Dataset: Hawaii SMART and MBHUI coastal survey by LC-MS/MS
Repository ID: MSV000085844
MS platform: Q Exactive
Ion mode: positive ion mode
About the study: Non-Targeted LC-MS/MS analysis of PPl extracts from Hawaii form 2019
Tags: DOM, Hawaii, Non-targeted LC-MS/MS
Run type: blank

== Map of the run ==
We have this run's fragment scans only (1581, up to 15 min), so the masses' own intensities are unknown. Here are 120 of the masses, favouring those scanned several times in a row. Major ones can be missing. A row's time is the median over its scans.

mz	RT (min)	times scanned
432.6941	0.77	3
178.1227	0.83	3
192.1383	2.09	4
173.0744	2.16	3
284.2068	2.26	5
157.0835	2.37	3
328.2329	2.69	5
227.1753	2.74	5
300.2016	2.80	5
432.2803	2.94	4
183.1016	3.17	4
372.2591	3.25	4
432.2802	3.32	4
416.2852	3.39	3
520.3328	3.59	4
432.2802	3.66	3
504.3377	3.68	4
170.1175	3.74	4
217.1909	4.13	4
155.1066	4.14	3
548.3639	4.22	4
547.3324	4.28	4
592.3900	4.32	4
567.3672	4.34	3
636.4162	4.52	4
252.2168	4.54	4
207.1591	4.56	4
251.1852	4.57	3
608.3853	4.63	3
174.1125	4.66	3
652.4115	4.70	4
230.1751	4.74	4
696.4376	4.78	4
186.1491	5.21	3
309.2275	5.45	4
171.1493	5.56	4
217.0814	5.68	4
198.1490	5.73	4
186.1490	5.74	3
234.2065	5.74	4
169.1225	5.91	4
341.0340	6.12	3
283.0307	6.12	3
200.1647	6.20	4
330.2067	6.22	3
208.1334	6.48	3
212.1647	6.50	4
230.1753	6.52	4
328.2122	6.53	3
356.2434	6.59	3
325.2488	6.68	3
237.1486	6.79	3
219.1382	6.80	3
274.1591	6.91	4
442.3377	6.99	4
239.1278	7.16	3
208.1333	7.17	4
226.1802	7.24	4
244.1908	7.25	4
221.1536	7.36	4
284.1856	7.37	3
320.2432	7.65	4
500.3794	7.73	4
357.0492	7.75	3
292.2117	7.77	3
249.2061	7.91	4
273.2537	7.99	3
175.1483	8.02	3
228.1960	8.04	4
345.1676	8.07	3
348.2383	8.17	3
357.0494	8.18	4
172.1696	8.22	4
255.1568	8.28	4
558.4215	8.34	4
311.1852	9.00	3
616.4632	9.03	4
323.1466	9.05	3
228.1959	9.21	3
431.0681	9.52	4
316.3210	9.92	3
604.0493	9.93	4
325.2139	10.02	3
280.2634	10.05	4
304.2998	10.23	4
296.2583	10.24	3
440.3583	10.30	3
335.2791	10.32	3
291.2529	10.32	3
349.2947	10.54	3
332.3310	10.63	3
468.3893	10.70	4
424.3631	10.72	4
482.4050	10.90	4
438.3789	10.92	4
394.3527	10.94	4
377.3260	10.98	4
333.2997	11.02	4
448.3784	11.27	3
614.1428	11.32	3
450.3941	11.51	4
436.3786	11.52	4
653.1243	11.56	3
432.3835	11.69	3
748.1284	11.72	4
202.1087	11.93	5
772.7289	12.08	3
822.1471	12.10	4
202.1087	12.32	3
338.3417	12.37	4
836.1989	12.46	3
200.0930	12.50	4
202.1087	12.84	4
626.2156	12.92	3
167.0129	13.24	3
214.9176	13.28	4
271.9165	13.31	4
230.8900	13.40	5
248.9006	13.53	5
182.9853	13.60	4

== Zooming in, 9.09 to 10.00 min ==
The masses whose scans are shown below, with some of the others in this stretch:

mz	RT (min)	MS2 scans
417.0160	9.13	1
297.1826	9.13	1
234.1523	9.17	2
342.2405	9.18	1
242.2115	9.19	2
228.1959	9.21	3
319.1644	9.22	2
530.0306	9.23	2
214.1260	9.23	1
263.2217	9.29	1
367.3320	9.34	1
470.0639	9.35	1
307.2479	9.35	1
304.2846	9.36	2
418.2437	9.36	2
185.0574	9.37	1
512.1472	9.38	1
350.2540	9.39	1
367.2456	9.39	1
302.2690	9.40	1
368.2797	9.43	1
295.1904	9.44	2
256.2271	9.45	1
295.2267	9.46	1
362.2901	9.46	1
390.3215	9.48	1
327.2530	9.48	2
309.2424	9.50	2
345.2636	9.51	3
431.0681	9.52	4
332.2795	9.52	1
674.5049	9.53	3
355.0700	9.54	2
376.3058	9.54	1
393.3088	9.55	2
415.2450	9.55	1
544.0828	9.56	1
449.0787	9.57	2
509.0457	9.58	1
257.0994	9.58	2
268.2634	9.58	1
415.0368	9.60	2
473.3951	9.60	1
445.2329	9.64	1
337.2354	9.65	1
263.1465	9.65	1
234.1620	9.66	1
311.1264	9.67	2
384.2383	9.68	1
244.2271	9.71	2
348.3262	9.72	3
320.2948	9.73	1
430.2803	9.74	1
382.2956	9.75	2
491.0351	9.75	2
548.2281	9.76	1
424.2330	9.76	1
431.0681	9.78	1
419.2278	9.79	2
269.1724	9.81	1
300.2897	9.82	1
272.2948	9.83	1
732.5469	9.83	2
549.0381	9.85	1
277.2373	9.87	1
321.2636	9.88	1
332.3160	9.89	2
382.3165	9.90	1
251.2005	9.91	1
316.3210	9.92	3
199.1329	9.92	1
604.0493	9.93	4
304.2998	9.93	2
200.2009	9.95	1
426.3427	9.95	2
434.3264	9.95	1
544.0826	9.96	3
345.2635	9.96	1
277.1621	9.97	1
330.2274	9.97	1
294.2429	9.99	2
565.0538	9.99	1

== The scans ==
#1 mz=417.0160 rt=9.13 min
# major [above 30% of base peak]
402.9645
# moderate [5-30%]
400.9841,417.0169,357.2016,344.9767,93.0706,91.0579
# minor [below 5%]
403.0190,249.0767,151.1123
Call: Reads as inorganic or metal-containing ion.

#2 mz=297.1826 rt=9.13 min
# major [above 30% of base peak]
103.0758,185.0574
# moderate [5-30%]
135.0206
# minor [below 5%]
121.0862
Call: By mass alone: 103.0758 C5H11O2+. Candidate ion formulas, none certain: C13H30O5P+ 0.27.

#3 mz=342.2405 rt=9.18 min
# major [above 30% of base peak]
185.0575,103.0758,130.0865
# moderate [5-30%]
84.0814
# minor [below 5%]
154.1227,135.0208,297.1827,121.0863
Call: By mass alone: 130.0865 C6H12NO2+, 103.0758 C5H11O2+, 84.0814 C5H10N+.

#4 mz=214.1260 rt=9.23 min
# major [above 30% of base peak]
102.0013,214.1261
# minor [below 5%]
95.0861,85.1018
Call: Best structure, with high confidence: Octhilinone, CCCCCCCCn1sccc1=O (C11H19NOS, [M+H]+).
Chance of each structure for C11H19NOS [M+H]+: Octhilinone, CCCCCCCCn1sccc1=O, p=0.94; something else, p=0.06
Peaks: 214.1261 precursor; 102.0013 C3H4NOS+

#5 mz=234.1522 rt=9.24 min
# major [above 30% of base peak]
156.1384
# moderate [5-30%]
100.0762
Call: Best ion formula, uncertain: C11H24NO2S+.
Peaks: 156.1384 C9H18NO+ (C2H6OS lost); 100.0762 C5H10NO+

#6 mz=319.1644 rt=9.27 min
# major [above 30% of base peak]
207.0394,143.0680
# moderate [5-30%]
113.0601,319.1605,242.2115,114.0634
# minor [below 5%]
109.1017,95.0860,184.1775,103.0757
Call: By mass alone: 113.0601 C6H9O2+. Candidate ion formulas, none certain: C13H29NaO5P+ 0.10.

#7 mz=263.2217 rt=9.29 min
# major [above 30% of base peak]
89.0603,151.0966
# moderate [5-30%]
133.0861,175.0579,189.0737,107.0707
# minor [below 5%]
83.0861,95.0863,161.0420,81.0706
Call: [M+H]+ of C14H30O4; a weak lead is 2-[2-(2-octoxyethoxy)ethoxy]ethanol, CCCCCCCCOCCOCCOCCO or something close to it.
Chance of each structure for C14H30O4 [M+H]+: 2-[2-(2-octoxyethoxy)ethoxy]ethanol, CCCCCCCCOCCOCCOCCO, p=0.14; something else, p=0.86
Peaks: 151.0966 C6H15O4+; 107.0707 C4H11O3+; 95.0863 C7H11+; 83.0861 C6H11+

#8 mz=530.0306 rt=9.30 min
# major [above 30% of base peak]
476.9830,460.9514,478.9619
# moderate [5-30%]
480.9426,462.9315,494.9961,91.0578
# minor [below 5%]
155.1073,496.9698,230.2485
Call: Reads as inorganic or metal-containing ion.

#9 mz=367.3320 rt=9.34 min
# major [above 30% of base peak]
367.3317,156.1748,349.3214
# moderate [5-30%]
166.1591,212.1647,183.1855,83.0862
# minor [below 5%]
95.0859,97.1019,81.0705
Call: Composition C22H43N2O2+; not identified further.
Peaks: 367.3317 precursor; 349.3214 C22H41N2O+ (H2O lost); 212.1647 C12H22NO2+; 183.1855 C11H23N2+; 166.1591 C11H20N+; 156.1748 C10H22N+; 97.1019 C7H13+; 95.0859 C7H11+; 83.0862 C6H11+; 81.0705 C6H9+

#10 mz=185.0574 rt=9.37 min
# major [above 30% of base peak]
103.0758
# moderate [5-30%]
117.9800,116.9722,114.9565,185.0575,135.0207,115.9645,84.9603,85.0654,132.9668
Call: By mass alone: 103.0758 C5H11O2+, 85.0654 C5H9O+. Candidate ion formulas, none certain: C5H14O5P+ 0.31.

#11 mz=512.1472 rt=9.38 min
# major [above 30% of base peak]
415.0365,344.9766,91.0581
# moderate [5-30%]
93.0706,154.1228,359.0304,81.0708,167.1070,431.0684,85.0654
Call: By mass alone: 93.0706 C7H9+, 85.0654 C5H9O+.

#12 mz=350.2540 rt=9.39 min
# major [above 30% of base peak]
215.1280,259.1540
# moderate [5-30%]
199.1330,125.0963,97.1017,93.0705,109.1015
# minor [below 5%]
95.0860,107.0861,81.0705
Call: Composition C17H36NO6+; not identified further. Some main peaks are unassigned, so the spectrum may be mixed.

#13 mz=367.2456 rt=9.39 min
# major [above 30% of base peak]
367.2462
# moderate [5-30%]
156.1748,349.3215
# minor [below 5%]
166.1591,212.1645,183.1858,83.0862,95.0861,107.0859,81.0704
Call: Best ion formula, uncertain: C19H36NaO5+.

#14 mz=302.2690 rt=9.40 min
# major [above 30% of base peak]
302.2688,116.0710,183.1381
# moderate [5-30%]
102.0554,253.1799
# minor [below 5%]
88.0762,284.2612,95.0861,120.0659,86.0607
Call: [M+H]+ of C17H35NO3; a weak lead is CCCCCCCCCCCCCNC(C(=O)O)C(C)O or something close to it.
Peaks: 302.2688 precursor; 120.0659 C4H10NO3+; 116.0710 C5H10NO2+; 102.0554 C4H8NO2+; 95.0861 C7H11+; 88.0762 C4H10NO+; 86.0607 C4H8NO+

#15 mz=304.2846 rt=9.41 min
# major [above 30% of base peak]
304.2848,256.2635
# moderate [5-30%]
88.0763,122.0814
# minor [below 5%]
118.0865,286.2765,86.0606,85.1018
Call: [M+H]+ of C17H37NO3; a weak lead is N,N-bis(2-hydroxyethyl)tridecan-1-amine oxide, CCCCCCCCCCCCC[N+]([O-])(CCO)CCO or something close to it.
Peaks: 304.2848 precursor; 256.2635 C16H34NO+ (CH4O2 lost); 122.0814 C4H12NO3+; 118.0865 C5H12NO2+; 88.0763 C4H10NO+

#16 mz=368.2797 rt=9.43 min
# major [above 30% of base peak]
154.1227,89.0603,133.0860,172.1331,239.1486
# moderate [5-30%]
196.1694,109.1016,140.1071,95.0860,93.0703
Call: Composition C21H38NO4+; not identified further.
Peaks: 196.1694 C12H22NO+; 172.1331 C9H18NO2+; 154.1227 C9H16NO+; 140.1071 C8H14NO+; 109.1016 C8H13+; 95.0860 C7H11+; 93.0703 C7H9+

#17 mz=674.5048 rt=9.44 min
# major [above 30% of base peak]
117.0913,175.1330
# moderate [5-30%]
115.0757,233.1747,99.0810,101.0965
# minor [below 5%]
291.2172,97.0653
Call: Likely PPG (11), CC(O)COC(C)COC(C)COC(C)COC(C)COC(C)COC(C)COC(C)COC(C)COC(C)COC(C)CO (C33H68O12, [M+NH4]+).
Chance of each structure for C33H68O12 [M+NH4]+: PPG (11), CC(O)COC(C)COC(C)COC(C)COC(C)COC(C)COC(C)COC(C)COC(C)COC(C)COC(C)CO, p=0.71; something else, p=0.29
Peaks: 233.1747 C12H25O4+; 175.1330 C9H19O3+; 117.0913 C6H13O2+; 115.0757 C6H11O2+; 101.0965 C6H13O+; 99.0810 C6H11O+

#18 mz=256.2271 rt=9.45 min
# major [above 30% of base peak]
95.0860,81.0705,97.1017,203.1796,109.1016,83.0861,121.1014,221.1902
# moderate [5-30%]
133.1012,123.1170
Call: Composition C15H30NO2+; not identified further.
Peaks: 221.1902 C15H25O+ (H2O + NH3 lost); 203.1796 C15H23+ (2 H2O + NH3 lost); 133.1012 C10H13+; 123.1170 C9H15+; 121.1014 C9H13+; 109.1016 C8H13+; 97.1017 C7H13+; 95.0860 C7H11+; 83.0861 C6H11+; 81.0705 C6H9+

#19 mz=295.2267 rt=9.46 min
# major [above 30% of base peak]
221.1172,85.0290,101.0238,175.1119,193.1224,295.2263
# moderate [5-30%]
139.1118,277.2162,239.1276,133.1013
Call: Composition C18H31O3+; not identified further. A better scan would help confirm this.
Peaks: 295.2263 precursor; 193.1224 C12H17O2+; 139.1118 C9H15O+; 133.1013 C10H13+; 101.0238 C4H5O3+; 85.0290 C4H5O2+

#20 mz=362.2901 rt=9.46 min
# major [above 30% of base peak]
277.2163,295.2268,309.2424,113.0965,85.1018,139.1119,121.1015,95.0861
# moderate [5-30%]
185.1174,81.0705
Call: Composition C19H40NO5+; not identified further. Likely class: Fatty Acyls.
Peaks: 309.2424 C19H33O3+ (2 H2O + NH3 lost); 295.2268 C18H31O3+; 277.2163 C18H29O2+; 185.1174 C10H17O3+; 139.1119 C9H15O+; 121.1015 C9H13+; 113.0965 C7H13O+; 95.0861 C7H11+; 85.1018 C6H13+; 81.0705 C6H9+

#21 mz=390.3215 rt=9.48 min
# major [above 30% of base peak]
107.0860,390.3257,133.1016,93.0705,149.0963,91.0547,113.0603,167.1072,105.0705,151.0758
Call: Candidate ion formulas, none certain: C21H44NO5+ 0.84. If C21H44NO5+: assigned ions: 167.1072 C10H15O2+, 151.0758 C9H11O2+, 149.0963 C10H13O+, 133.1016 C10H13+, 113.0603 C6H9O2+, 107.0860 C8H11+, 105.0705 C8H9+, 93.0705 C7H9+, 91.0547 C7H7+.

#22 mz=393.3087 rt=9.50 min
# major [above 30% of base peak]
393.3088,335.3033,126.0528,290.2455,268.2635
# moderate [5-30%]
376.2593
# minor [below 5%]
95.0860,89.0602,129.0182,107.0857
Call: [M+Na]+ of C21H42N2O3; a weak lead is Myristamidopropyl betaine, CCCCCCCCCCCCCC(=O)NCCC[N+](C)(C)CC(=O)[O-] or something close to it. Likely class: Carboxylic acids and derivatives.
Peaks: 393.3088 precursor; 335.3033 C19H40N2NaO+ (C2H2O2 lost); 290.2455 C17H33NNaO+; 126.0528 C4H9NNaO2+

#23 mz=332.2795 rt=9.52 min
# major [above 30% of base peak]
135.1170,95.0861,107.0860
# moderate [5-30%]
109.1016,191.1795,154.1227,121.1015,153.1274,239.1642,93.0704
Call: Composition C18H38NO4+; not identified further.
Peaks: 154.1227 C9H16NO+; 153.1274 C10H17O+; 135.1170 C10H15+; 121.1015 C9H13+; 109.1016 C8H13+; 107.0860 C8H11+; 95.0861 C7H11+; 93.0704 C7H9+

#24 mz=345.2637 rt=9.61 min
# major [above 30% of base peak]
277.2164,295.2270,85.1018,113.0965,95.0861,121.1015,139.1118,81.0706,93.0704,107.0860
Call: Tentatively the lipid FA 18:1;O3 methyl ester (C19H36O5, [M+H]+).
Peaks: 295.2270 C18H31O3+; 277.2164 C18H29O2+; 139.1118 C9H15O+; 121.1015 C9H13+; 113.0965 C7H13O+; 107.0860 C8H11+; 95.0861 C7H11+; 93.0704 C7H9+; 85.1018 C6H13+; 81.0706 C6H9+

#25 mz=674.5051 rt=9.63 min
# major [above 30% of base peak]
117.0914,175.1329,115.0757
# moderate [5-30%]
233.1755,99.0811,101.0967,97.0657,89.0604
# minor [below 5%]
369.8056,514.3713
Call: Likely PPG (11), CC(O)COC(C)COC(C)COC(C)COC(C)COC(C)COC(C)COC(C)COC(C)COC(C)COC(C)CO (C33H68O12, [M+NH4]+).
Chance of each structure for C33H68O12 [M+NH4]+: PPG (11), CC(O)COC(C)COC(C)COC(C)COC(C)COC(C)COC(C)COC(C)COC(C)COC(C)COC(C)CO, p=0.70; something else, p=0.30
Peaks: 233.1755 C12H25O4+; 175.1329 C9H19O3+; 117.0914 C6H13O2+; 115.0757 C6H11O2+; 101.0967 C6H13O+; 99.0811 C6H11O+; 97.0657 C6H9O+; 89.0604 C4H9O2+ (*COC(C)CO)

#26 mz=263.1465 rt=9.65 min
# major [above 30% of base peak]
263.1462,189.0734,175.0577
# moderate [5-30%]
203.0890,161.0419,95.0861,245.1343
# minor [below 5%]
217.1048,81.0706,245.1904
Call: Ion C16H23OS+, likely [M+H]+ of C16H22OS; structure open.
Chance of each structure for C16H22OS [M+H]+: CC1(C)CCCC2(C)c3ccccc3S(=O)CC12 (in silico), p=0.11; something else, p=0.89
Peaks: 263.1462 precursor; 217.1048 C14H17S+ (C2H6O lost); 203.0890 C13H15S+ (C3H8O lost); 189.0734 C12H13S+ (C4H10O lost); 175.0577 C11H11S+ (C5H12O lost); 161.0419 C10H9S+; 95.0861 C7H11+; 81.0706 C6H9+

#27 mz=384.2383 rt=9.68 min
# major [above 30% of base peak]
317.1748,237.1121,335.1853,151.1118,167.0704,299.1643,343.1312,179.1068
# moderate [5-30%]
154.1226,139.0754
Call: Composition C20H34NO6+; not identified further.
Peaks: 335.1853 C19H27O5+; 317.1748 C19H25O4+; 299.1643 C19H23O3+; 237.1121 C13H17O4+; 179.1068 C11H15O2+; 167.0704 C9H11O3+; 154.1226 C9H16NO+; 151.1118 C10H15O+; 139.0754 C8H11O2+

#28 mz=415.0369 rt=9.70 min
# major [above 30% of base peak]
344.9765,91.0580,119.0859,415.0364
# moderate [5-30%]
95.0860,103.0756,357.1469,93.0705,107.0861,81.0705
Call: By mass alone: 119.0859 C9H11+, 107.0861 C8H11+, 103.0756 C5H11O2+, 95.0860 C7H11+, 93.0705 C7H9+, 81.0705 C6H9+.

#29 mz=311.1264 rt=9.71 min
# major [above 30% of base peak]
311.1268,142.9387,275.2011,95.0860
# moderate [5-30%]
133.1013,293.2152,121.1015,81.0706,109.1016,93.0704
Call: By mass alone: 133.1013 C10H13+, 121.1015 C9H13+, 109.1016 C8H13+, 95.0860 C7H11+, 93.0704 C7H9+, 81.0706 C6H9+.

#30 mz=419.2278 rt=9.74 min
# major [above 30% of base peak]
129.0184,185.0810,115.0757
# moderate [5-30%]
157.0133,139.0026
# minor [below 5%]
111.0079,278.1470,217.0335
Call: [M+H]+ of C20H34O9; a weak lead is CCCCOC(=O)COC(=O)CC(O)(CC(=O)OCCCC)C(=O)OCCCC or something close to it.
Peaks: 185.0810 C9H13O4+; 157.0133 C6H5O5+; 129.0184 C5H5O4+; 115.0757 C6H11O2+

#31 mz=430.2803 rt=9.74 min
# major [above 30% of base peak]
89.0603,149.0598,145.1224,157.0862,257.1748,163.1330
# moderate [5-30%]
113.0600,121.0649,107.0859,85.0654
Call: Ion C22H40NO7+, likely [M+NH4]+ of C22H36O7; structure open.
Peaks: 257.1748 C14H25O4+; 163.1330 C8H19O3+; 157.0862 C8H13O3+; 149.0598 C9H9O2+; 145.1224 C8H17O2+; 121.0649 C8H9O+; 113.0600 C6H9O2+; 107.0859 C8H11+; 89.0603 C4H9O2+; 85.0654 C5H9O+

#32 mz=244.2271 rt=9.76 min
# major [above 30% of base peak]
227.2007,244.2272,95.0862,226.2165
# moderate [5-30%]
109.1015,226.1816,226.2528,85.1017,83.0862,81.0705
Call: [M+H]+ of C14H29NO2; a weak lead is N-(3-hydroxypropyl)undecanamide, CCCCCCCCCCC(=O)NCCCO or something close to it.
Peaks: 244.2272 precursor; 227.2007 C14H27O2+ (NH3 lost); 226.2165 C14H28NO+ (H2O lost); 109.1015 C8H13+; 95.0862 C7H11+; 85.1017 C6H13+; 83.0862 C6H11+; 81.0705 C6H9+

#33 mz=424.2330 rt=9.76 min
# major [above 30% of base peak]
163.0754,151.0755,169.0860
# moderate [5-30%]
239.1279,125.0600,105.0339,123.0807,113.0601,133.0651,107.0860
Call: Ion C22H34NO7+, likely [M+NH4]+ of C22H30O7; structure open.
Peaks: 239.1279 C13H19O4+; 169.0860 C9H13O3+; 163.0754 C10H11O2+; 151.0755 C9H11O2+; 133.0651 C9H9O+; 125.0600 C7H9O2+; 123.0807 C8H11O+; 113.0601 C6H9O2+; 107.0860 C8H11+; 105.0339 C7H5O+

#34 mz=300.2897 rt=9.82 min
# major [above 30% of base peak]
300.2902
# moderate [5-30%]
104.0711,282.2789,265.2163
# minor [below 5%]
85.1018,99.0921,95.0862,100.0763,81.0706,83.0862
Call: Ion C18H38NO2+, likely [M+H]+ of C18H37NO2; structure open.
Peaks: 300.2902 precursor; 104.0711 C4H10NO2+; 100.0763 C5H10NO+; 95.0862 C7H11+; 85.1018 C6H13+; 83.0862 C6H11+; 81.0706 C6H9+

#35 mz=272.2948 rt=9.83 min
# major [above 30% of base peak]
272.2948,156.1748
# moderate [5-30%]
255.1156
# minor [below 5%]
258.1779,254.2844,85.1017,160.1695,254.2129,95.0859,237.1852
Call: Composition C17H38NO+; not identified further.
Peaks: 272.2948 precursor; 254.2844 C17H36N+ (H2O lost); 160.1695 C9H22NO+; 156.1748 C10H22N+; 95.0859 C7H11+; 85.1017 C6H13+

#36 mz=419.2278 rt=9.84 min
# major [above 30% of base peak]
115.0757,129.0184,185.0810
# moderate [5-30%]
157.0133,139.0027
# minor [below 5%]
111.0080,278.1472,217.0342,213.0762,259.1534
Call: [M+H]+ of C20H34O9; a weak lead is CCCCOC(=O)COC(=O)CC(O)(CC(=O)OCCCC)C(=O)OCCCC or something close to it. Likely class: Carboxylic acids and derivatives.
Peaks: 185.0810 C9H13O4+; 157.0133 C6H5O5+; 129.0184 C5H5O4+; 115.0757 C6H11O2+; 111.0080 C5H3O3+

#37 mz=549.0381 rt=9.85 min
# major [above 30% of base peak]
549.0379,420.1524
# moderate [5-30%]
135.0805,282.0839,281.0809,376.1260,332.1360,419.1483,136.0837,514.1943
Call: Unknown.

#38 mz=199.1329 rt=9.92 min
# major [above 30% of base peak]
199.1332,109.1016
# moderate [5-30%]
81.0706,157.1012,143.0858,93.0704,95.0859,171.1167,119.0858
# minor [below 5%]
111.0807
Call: Ion C11H19O3+, likely [M+H]+ of C11H18O3; structure open.
Peaks: 199.1332 precursor; 119.0858 C9H11+; 111.0807 C7H11O+ (C4H8O2 lost); 109.1016 C8H13+ (C3H6O3 lost); 95.0859 C7H11+; 93.0704 C7H9+; 81.0706 C6H9+

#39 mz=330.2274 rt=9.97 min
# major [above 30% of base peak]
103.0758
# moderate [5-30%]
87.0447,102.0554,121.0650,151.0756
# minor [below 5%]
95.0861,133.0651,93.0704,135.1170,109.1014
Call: Best ion formula, uncertain: C17H32NO5+.
Peaks: 151.0756 C9H11O2+; 121.0650 C8H9O+; 103.0758 C5H11O2+; 87.0447 C4H7O2+

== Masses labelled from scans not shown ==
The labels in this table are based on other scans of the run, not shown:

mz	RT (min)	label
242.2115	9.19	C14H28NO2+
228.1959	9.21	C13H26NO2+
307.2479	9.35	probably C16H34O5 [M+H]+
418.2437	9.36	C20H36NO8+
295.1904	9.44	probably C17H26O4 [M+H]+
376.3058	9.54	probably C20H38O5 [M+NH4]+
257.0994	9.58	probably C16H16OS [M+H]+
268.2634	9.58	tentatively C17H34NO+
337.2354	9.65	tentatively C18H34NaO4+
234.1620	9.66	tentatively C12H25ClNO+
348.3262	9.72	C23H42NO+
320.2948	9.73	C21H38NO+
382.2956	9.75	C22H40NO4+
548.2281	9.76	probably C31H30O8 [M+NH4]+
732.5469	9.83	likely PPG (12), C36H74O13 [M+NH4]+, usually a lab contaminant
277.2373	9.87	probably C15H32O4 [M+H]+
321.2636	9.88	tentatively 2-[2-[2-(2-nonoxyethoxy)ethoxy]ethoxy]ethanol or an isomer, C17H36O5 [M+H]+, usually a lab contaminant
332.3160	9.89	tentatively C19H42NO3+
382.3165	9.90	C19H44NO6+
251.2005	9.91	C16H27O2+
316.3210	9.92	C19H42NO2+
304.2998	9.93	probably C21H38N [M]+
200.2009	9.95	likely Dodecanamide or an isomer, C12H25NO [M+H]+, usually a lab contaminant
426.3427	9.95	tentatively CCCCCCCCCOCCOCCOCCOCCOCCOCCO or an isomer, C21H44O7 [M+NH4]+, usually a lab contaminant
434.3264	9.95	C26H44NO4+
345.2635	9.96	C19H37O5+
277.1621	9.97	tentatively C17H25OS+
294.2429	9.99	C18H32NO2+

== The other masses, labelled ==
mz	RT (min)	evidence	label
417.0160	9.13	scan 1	probably an inorganic or metal-containing ion
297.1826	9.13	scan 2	unknown
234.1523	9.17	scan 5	tentatively C11H24NO2S+
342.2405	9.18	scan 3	unknown
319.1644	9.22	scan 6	unknown
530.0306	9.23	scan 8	probably an inorganic or metal-containing ion
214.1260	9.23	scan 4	Octhilinone, C11H19NOS [M+H]+, usually a lab contaminant
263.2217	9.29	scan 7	tentatively 2-[2-(2-octoxyethoxy)ethoxy]ethanol or an isomer, C14H30O4 [M+H]+, usually a lab contaminant
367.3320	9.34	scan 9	C22H43N2O2+
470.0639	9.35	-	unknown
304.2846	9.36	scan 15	tentatively N,N-bis(2-hydroxyethyl)tridecan-1-amine oxide or an isomer, C17H37NO3 [M+H]+, usually a lab contaminant
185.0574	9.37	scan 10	unknown
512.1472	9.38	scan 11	unknown
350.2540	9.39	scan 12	probably C17H36NO6+ (the spectrum may be mixed)
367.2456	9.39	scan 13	tentatively C19H36NaO5+
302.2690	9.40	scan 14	tentatively CCCCCCCCCCCCCNC(C(=O)O)C(C)O or an isomer, C17H35NO3 [M+H]+
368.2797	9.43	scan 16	C21H38NO4+
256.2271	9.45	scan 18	C15H30NO2+
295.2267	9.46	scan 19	probably C18H31O3+
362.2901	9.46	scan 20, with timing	probably [M+NH4]+ of the molecule that gives 345.2636 (tentatively FA 18:1;O3 methyl ester)
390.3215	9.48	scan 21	unknown
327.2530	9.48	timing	probably [M+H-H2O]+ of the molecule that gives 345.2636 (tentatively FA 18:1;O3 methyl ester)
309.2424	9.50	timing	probably [M+H-2H2O]+ of the molecule that gives 345.2636 (tentatively FA 18:1;O3 methyl ester)
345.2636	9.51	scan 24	tentatively FA 18:1;O3 methyl ester, C19H36O5 [M+H]+
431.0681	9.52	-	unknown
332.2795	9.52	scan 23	C18H38NO4+
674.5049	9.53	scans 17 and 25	likely PPG (11), C33H68O12 [M+NH4]+, usually a lab contaminant
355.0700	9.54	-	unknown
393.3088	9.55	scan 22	tentatively Myristamidopropyl betaine or an isomer, C21H42N2O3 [M+Na]+, usually a lab contaminant
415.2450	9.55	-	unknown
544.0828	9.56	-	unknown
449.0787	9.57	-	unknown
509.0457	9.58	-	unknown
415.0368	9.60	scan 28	unknown
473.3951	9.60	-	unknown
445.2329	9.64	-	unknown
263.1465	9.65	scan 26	probably C16H22OS [M+H]+
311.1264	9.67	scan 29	unknown
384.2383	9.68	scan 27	C20H34NO6+
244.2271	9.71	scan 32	tentatively N-(3-hydroxypropyl)undecanamide or an isomer, C14H29NO2 [M+H]+
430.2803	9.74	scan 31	probably C22H36O7 [M+NH4]+
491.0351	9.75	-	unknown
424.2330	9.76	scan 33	probably C22H30O7 [M+NH4]+
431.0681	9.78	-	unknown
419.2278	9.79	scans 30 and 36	tentatively CCCCOC(=O)COC(=O)CC(O)(CC(=O)OCCCC)C(=O)OCCCC or an isomer, C20H34O9 [M+H]+, usually a lab contaminant
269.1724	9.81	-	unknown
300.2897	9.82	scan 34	probably C18H37NO2 [M+H]+
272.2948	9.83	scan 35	C17H38NO+
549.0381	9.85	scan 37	unknown
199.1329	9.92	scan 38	probably C11H18O3 [M+H]+
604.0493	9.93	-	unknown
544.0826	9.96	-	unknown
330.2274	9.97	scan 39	tentatively C17H32NO5+
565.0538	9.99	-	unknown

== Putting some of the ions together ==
- At 9.51 min, 4 masses probably come from one molecule, tentatively FA 18:1;O3 methyl ester (C19H36O5): 345.2636 [M+H]+, 362.2901 [M+NH4]+, 327.2530 [M+H-H2O]+ and 309.2424 [M+H-2H2O]+.